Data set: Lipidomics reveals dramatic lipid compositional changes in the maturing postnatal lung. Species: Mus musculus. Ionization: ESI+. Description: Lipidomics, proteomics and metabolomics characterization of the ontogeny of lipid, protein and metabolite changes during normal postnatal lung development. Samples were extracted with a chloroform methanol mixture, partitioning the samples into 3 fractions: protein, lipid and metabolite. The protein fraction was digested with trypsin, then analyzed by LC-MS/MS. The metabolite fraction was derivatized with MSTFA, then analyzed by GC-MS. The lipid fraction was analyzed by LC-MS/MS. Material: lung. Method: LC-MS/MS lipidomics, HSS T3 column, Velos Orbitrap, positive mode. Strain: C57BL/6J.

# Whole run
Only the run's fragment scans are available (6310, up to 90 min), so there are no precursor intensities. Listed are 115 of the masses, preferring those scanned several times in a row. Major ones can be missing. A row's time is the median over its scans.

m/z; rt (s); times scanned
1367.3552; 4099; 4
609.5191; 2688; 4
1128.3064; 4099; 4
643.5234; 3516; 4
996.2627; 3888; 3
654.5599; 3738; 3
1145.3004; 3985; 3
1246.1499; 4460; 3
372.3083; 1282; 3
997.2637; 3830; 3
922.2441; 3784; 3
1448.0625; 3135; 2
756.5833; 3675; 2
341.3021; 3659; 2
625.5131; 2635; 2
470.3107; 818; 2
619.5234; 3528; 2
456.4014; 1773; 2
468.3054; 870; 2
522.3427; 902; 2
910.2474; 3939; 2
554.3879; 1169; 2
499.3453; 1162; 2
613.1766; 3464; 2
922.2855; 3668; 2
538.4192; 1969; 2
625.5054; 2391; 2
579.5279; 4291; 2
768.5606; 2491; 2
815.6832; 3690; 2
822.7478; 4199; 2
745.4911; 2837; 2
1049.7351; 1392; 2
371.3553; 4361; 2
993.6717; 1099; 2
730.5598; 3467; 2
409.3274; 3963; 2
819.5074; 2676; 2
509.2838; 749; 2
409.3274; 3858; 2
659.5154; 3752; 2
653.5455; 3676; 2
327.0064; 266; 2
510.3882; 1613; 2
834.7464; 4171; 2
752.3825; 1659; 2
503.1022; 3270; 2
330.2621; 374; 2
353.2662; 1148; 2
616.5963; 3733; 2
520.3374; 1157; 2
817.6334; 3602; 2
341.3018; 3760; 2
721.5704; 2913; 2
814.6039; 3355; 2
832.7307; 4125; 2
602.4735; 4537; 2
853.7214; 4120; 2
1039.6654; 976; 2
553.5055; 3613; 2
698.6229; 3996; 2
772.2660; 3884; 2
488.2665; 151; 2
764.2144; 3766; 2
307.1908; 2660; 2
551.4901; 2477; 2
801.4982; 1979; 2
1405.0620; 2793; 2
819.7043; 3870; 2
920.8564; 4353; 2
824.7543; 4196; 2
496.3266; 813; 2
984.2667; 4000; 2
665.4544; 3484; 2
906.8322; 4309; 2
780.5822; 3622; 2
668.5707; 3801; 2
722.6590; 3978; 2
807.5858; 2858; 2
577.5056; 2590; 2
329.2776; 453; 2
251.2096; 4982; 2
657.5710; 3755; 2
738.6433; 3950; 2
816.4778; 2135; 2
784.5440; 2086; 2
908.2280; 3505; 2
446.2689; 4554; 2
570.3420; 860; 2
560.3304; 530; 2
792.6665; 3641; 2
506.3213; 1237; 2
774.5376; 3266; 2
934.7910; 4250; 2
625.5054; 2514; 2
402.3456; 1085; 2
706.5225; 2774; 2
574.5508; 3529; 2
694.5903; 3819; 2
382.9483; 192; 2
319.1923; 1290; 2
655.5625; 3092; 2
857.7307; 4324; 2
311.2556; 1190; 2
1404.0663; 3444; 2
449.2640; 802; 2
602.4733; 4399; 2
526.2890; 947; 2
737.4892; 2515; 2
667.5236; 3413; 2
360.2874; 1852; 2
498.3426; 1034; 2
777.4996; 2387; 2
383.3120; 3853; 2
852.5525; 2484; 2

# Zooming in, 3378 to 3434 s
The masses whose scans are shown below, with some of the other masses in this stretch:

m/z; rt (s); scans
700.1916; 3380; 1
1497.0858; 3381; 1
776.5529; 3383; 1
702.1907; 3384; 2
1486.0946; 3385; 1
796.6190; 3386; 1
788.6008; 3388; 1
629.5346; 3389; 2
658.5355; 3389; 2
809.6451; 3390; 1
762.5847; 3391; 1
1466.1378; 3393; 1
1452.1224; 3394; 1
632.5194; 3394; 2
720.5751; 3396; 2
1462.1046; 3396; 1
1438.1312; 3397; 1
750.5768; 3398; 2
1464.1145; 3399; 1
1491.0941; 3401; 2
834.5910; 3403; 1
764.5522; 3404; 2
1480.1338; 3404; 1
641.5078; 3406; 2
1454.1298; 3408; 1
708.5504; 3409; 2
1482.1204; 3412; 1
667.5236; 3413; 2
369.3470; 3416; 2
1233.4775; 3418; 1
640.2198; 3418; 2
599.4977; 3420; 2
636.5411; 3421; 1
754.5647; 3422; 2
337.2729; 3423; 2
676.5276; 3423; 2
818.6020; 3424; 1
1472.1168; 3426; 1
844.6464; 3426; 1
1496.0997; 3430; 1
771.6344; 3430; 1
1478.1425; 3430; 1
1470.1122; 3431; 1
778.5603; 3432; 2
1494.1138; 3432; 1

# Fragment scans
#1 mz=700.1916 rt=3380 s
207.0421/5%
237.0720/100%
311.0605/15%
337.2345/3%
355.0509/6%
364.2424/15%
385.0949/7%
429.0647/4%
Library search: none. Tentative formulas, best first: C30H35N3NaO15+ 0.08.

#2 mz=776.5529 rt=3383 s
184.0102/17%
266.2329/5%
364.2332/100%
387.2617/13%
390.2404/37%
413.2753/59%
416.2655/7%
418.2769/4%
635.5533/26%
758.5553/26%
The ion is C45H79NO7P+. This scan alone may not settle the call.

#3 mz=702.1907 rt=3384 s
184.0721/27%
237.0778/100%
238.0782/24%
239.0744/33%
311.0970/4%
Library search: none. No confident formula.

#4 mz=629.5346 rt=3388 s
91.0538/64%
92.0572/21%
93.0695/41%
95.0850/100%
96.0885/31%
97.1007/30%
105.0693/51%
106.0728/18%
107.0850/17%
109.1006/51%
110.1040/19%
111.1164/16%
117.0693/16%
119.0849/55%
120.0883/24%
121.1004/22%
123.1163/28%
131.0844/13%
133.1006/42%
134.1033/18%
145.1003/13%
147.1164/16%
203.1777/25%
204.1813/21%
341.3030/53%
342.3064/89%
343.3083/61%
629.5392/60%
Tentative composition C41H71O4+.

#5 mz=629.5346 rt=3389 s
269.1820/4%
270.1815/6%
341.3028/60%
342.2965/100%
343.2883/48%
Tentative composition C41H71O4+. The selected precursor is its M+2 isotope peak.

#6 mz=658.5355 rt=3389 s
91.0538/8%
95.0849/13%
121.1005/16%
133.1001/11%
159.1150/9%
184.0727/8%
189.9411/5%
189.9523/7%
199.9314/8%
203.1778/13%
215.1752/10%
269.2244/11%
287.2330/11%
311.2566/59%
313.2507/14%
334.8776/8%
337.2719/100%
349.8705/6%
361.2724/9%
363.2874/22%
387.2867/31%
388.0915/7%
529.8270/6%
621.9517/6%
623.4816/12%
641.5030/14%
C41H72NO5+; most likely C41H68O5 as [M+NH4]+. No structure assigned. Class: Glycerolipids.
Peak assignments:
  m/z 91.0538 C7H7+
  m/z 95.0849 C7H11+
  m/z 121.1005 C9H13+
  m/z 133.1001 C10H13+
  m/z 159.1150 C12H15+
  m/z 203.1778 C15H23+
  m/z 269.2244 C20H29+
  m/z 311.2566 C19H35O3+
  m/z 313.2507 C22H33O+
  m/z 337.2719 C21H37O3+
  m/z 361.2724 C23H37O3+
  m/z 363.2874 C23H39O3+
  m/z 387.2867 C25H39O3+

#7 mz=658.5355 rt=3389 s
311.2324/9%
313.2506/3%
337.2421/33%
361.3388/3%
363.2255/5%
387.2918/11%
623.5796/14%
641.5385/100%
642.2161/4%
The ion is C41H72NO5+. This scan alone may not settle the call.

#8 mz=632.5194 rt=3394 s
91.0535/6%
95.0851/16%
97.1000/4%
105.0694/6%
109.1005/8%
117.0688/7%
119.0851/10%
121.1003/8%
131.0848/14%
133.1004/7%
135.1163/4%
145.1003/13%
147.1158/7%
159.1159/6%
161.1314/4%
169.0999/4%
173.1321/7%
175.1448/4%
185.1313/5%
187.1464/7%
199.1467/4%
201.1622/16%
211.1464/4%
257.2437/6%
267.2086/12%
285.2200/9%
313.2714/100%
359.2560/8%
C39H70NO5+; most likely C39H66O5 as [M+NH4]+. No structure assigned. Class: Glycerolipids.
Peak assignments:
  m/z 91.0535 C7H7+
  m/z 95.0851 C7H11+
  m/z 97.1000 C7H13+
  m/z 105.0694 C8H9+
  m/z 109.1005 C8H13+
  m/z 117.0688 C9H9+
  m/z 119.0851 C9H11+
  m/z 121.1003 C9H13+
  m/z 131.0848 C10H11+
  m/z 133.1004 C10H13+
  m/z 135.1163 C10H15+
  m/z 145.1003 C11H13+
  m/z 147.1158 C11H15+
  m/z 159.1159 C12H15+
  m/z 161.1314 C12H17+
  m/z 173.1321 C13H17+
  m/z 185.1313 C14H17+
  m/z 187.1464 C14H19+
  m/z 201.1622 C15H21+
  m/z 267.2086 C20H27+
  m/z 285.2200 C20H29O+
  m/z 313.2714 C19H37O3+
  m/z 359.2560 C23H35O3+

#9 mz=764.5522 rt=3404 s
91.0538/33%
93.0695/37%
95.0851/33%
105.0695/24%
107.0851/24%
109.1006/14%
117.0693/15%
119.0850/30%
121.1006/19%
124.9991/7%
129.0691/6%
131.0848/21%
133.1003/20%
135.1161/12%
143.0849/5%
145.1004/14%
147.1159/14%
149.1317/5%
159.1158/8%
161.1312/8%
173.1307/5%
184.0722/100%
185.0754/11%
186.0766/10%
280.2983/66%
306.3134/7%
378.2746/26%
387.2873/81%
ether phosphatidylcholine; PC O-36:6; C44H78NO7P; [M+H]+. Sum composition; the individual chains are not resolved.
Peak assignments:
  m/z 91.0538 C7H7+
  m/z 93.0695 C7H9+
  m/z 95.0851 C7H11+
  m/z 105.0695 C8H9+
  m/z 107.0851 C8H11+
  m/z 109.1006 C8H13+
  m/z 117.0693 C9H9+
  m/z 119.0850 C9H11+
  m/z 121.1006 C9H13+
  m/z 124.9991 C2H6O4P+
  m/z 129.0691 C10H9+
  m/z 131.0848 C10H11+
  m/z 133.1003 C10H13+
  m/z 135.1161 C10H15+
  m/z 143.0849 C11H11+
  m/z 145.1004 C11H13+
  m/z 147.1159 C11H15+
  m/z 149.1317 C11H17+
  m/z 159.1158 C12H15+
  m/z 161.1312 C12H17+
  m/z 173.1307 C13H17+
  m/z 184.0722 C5H15NO4P+
  m/z 280.2983 C19H38N+
  m/z 306.3134 C21H40N+
  m/z 378.2746 C19H41NO4P+
  m/z 387.2873 C25H39O3+

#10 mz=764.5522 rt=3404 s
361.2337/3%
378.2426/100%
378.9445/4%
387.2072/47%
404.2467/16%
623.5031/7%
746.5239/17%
Tentatively the lipid PC 36:4 (C44H80NO8P, [M+H-H2O]+).
Peak assignments:
  m/z 378.2426 C25H32NO2+
  m/z 623.5031 C41H67O4+
  m/z 746.5239 C44H75O7P+•

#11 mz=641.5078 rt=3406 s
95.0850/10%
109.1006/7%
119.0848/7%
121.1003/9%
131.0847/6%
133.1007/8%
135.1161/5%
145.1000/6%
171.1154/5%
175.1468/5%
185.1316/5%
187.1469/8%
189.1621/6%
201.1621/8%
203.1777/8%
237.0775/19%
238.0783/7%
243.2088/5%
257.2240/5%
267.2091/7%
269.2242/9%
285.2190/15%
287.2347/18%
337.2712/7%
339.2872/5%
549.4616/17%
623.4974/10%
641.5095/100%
The ion is C41H69O5+.
Peak assignments:
  m/z 95.0850 C7H11+
  m/z 109.1006 C8H13+
  m/z 119.0848 C9H11+
  m/z 121.1003 C9H13+
  m/z 131.0847 C10H11+
  m/z 133.1007 C10H13+
  m/z 135.1161 C10H15+
  m/z 145.1000 C11H13+
  m/z 171.1154 C13H15+
  m/z 175.1468 C13H19+
  m/z 185.1316 C14H17+
  m/z 187.1469 C14H19+
  m/z 189.1621 C14H21+
  m/z 201.1621 C15H21+
  m/z 203.1777 C15H23+
  m/z 243.2088 C18H27+
  m/z 257.2240 C19H29+
  m/z 267.2091 C20H27+
  m/z 269.2242 C20H29+
  m/z 285.2190 C20H29O+
  m/z 287.2347 C20H31O+
  m/z 337.2712 C21H37O3+
  m/z 339.2872 C21H39O3+
  m/z 549.4616 C38H61O2+ loss of C3H8O3
  m/z 623.4974 C41H67O4+ loss of H2O
  m/z 641.5095 C41H69O5+ (precursor)

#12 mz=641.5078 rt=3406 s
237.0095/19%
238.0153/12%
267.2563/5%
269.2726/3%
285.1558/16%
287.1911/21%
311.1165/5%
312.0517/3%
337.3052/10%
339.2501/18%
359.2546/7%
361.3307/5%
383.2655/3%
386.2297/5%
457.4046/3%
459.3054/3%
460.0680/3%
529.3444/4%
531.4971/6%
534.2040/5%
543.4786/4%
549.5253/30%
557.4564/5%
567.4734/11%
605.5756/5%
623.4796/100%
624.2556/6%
The ion is C41H69O5+. This scan alone may not settle the call. Some main peaks are unassigned, so the spectrum may be mixed.

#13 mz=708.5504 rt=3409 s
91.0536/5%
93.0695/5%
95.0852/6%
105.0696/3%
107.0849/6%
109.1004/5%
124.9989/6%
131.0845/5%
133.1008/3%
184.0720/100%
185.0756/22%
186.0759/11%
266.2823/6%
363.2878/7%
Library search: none. No confident formula. Small ions: 107.0849 C8H11+, 95.0852 C7H11+, 93.0695 C7H9+.

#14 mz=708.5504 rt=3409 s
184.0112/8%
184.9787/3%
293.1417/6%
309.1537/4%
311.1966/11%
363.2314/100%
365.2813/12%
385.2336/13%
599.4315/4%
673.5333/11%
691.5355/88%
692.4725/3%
C45H74NO5+; most likely C45H70O5 as [M+NH4]+. No structure assigned.
Peak assignments:
  m/z 363.2314 C25H31O2+
  m/z 365.2813 C26H37O+
  m/z 385.2336 C24H33O4+

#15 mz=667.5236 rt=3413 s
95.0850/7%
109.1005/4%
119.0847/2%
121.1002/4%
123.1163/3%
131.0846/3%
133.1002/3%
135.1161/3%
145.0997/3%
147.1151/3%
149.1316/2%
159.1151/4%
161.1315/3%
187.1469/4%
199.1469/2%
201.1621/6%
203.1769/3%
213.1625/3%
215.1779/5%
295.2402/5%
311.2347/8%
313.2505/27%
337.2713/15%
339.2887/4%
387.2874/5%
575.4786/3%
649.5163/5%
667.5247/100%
Tentative composition C43H71O5+. Class: Glycerolipids.
Peak assignments:
  m/z 95.0850 C7H11+
  m/z 109.1005 C8H13+
  m/z 119.0847 C9H11+
  m/z 121.1002 C9H13+
  m/z 123.1163 C9H15+
  m/z 131.0846 C10H11+
  m/z 133.1002 C10H13+
  m/z 135.1161 C10H15+
  m/z 145.0997 C11H13+
  m/z 147.1151 C11H15+
  m/z 149.1316 C11H17+
  m/z 159.1151 C12H15+
  m/z 161.1315 C12H17+
  m/z 187.1469 C14H19+
  m/z 199.1469 C15H19+
  m/z 201.1621 C15H21+
  m/z 213.1625 C16H21+
  m/z 215.1779 C16H23+
  m/z 295.2402 C22H31+
  m/z 311.2347 C22H31O+
  m/z 313.2505 C22H33O+
  m/z 337.2713 C21H37O3+
  m/z 339.2887 C21H39O3+
  m/z 387.2874 C25H39O3+
  m/z 575.4786 C40H63O2+ loss of C3H8O3
  m/z 649.5163 C43H69O4+ loss of H2O
  m/z 667.5247 C43H71O5+ (precursor)

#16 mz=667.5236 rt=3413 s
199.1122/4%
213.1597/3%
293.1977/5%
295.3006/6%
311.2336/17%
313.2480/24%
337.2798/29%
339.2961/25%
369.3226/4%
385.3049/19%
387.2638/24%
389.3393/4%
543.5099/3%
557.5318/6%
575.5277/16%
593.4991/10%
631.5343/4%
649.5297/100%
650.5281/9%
Tentative composition C43H71O5+. This scan alone may not settle the call. Some main peaks are unassigned, so the spectrum may be mixed.

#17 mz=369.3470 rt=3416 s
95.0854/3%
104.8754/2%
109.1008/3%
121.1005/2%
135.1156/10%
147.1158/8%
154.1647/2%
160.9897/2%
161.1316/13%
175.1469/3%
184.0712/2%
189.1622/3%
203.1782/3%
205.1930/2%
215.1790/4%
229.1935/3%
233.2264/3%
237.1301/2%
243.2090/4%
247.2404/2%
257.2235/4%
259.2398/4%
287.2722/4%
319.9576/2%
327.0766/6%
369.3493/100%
Tentative composition C27H45+. Possibly formed in the source.
Peak assignments:
  m/z 95.0854 C7H11+
  m/z 109.1008 C8H13+
  m/z 121.1005 C9H13+
  m/z 135.1156 C10H15+
  m/z 147.1158 C11H15+
  m/z 161.1316 C12H17+
  m/z 175.1469 C13H19+ loss of C14H26
  m/z 189.1622 C14H21+ loss of C13H24
  m/z 203.1782 C15H23+ loss of C12H22
  m/z 205.1930 C15H25+ loss of C12H20
  m/z 215.1790 C16H23+ loss of C11H22
  m/z 229.1935 C17H25+ loss of C10H20
  m/z 243.2090 C18H27+ loss of C9H18
  m/z 247.2404 C18H31+ loss of C9H14
  m/z 259.2398 C19H31+ loss of C8H14
  m/z 287.2722 C21H35+ loss of C6H10
  m/z 369.3493 C27H45+ (precursor)

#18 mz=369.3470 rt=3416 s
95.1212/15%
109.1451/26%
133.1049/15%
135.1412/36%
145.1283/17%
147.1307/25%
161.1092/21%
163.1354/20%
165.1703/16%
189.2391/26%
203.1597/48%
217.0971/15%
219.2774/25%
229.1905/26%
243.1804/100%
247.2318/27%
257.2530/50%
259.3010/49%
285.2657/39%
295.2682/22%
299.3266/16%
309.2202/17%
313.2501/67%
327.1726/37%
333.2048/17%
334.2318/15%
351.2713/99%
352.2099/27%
Tentative composition C27H45+. Possibly formed in the source. Some main peaks are unassigned, so the spectrum may be mixed.

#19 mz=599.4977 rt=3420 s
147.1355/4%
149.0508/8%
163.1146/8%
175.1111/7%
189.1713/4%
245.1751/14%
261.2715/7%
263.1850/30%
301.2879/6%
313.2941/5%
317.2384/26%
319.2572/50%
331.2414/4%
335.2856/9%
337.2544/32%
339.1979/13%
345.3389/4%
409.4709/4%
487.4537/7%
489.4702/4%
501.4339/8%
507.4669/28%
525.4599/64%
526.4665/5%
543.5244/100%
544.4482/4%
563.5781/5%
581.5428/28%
Tentative composition C39H67O4+. This scan alone may not settle the call. Some main peaks are unassigned, so the spectrum may be mixed.

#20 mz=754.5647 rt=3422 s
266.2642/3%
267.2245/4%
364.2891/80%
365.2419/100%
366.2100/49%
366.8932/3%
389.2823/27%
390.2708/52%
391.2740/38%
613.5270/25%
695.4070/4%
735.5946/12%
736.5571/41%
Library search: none. No confident formula. Mass differences fit H2O to 736.5571.

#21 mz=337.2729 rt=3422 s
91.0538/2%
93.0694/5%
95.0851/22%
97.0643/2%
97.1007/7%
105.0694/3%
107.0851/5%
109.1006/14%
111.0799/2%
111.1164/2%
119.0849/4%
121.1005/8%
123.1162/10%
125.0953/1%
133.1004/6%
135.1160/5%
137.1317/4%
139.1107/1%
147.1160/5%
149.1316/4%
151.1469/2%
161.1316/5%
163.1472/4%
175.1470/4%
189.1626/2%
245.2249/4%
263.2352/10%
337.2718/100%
Likely the lipid MG 18:2 (C21H38O4, [M+H-H2O]+).
Peak assignments:
  m/z 91.0538 C7H7+
  m/z 93.0694 C7H9+
  m/z 95.0851 C7H11+
  m/z 97.0643 C6H9O+
  m/z 97.1007 C7H13+
  m/z 105.0694 C8H9+
  m/z 107.0851 C8H11+
  m/z 109.1006 C8H13+
  m/z 111.0799 C7H11O+
  m/z 111.1164 C8H15+
  m/z 119.0849 C9H11+
  m/z 121.1005 C9H13+
  m/z 123.1162 C9H15+
  m/z 125.0953 C8H13O+
  m/z 133.1004 C10H13+
  m/z 135.1160 C10H15+
  m/z 137.1317 C10H17+
  m/z 139.1107 C9H15O+ loss of C12H22O2
  m/z 147.1160 C11H15+ loss of C10H22O3
  m/z 149.1316 C11H17+ loss of C10H20O3
  m/z 151.1469 C11H19+ loss of C10H18O3
  m/z 161.1316 C12H17+ loss of C9H20O3
  m/z 163.1472 C12H19+ loss of C9H18O3
  m/z 175.1470 C13H19+ loss of C8H18O3
  m/z 189.1626 C14H21+ loss of C7H16O3
  m/z 245.2249 C18H29+ loss of C3H8O3
  m/z 263.2352 C18H31O+ loss of C3H6O2
  m/z 337.2718 C21H37O3+ (precursor)

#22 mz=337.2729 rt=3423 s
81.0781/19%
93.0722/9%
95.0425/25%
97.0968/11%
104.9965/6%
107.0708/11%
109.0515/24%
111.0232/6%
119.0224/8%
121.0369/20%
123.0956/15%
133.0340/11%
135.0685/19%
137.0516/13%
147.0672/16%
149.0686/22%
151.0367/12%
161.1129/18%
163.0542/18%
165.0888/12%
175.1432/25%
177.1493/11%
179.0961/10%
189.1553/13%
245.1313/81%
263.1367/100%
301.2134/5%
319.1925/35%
The ion is C21H37O3+. This scan alone may not settle the call. Some main peaks are unassigned, so the spectrum may be mixed.

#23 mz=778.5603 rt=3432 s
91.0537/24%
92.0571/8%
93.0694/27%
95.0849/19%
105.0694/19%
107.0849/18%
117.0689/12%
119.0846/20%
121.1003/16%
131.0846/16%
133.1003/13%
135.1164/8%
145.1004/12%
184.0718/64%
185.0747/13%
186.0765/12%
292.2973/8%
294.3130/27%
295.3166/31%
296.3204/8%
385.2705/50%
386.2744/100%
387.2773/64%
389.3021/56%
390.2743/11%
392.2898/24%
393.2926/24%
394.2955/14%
Tentative composition C45H79NO7P+. The selected precursor is its M+2 isotope peak.

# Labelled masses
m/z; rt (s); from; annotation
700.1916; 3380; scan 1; no label
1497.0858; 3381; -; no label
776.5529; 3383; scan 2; probably C45H79NO7P+
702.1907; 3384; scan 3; no label
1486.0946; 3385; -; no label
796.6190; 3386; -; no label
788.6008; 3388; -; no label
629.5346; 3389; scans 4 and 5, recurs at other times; perhaps an isotope peak of C41H71O4+ (perhaps background, or a peak's tail)
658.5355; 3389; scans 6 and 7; probably C41H68O5 [M+NH4]+
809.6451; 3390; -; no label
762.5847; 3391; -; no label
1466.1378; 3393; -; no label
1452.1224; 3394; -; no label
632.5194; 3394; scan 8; probably C39H66O5 [M+NH4]+
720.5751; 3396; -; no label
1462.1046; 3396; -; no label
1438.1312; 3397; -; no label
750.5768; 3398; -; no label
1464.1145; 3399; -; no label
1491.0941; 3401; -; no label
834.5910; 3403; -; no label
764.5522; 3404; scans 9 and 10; PC O-36:6, C44H78NO7P [M+H]+
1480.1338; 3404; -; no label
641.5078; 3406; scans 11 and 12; C41H69O5+
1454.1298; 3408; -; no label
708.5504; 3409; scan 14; probably C45H70O5 [M+NH4]+
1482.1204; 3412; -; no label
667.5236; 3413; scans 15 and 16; tentatively C43H71O5+
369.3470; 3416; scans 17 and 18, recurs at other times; tentatively C27H45+ (perhaps background, or a peak's tail)
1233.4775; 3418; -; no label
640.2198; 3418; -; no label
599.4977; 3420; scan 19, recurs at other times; tentatively C39H67O4+ (the spectrum may be mixed) (perhaps background, or a peak's tail)
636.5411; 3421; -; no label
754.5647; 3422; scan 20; no label
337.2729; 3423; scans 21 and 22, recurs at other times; likely MG 18:2, C21H38O4 [M+H-H2O]+ (perhaps background, or a peak's tail)
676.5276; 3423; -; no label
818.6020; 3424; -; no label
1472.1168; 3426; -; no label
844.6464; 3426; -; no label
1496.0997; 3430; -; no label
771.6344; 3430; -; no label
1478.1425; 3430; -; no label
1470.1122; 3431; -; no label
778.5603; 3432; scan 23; perhaps an isotope peak of C45H79NO7P+
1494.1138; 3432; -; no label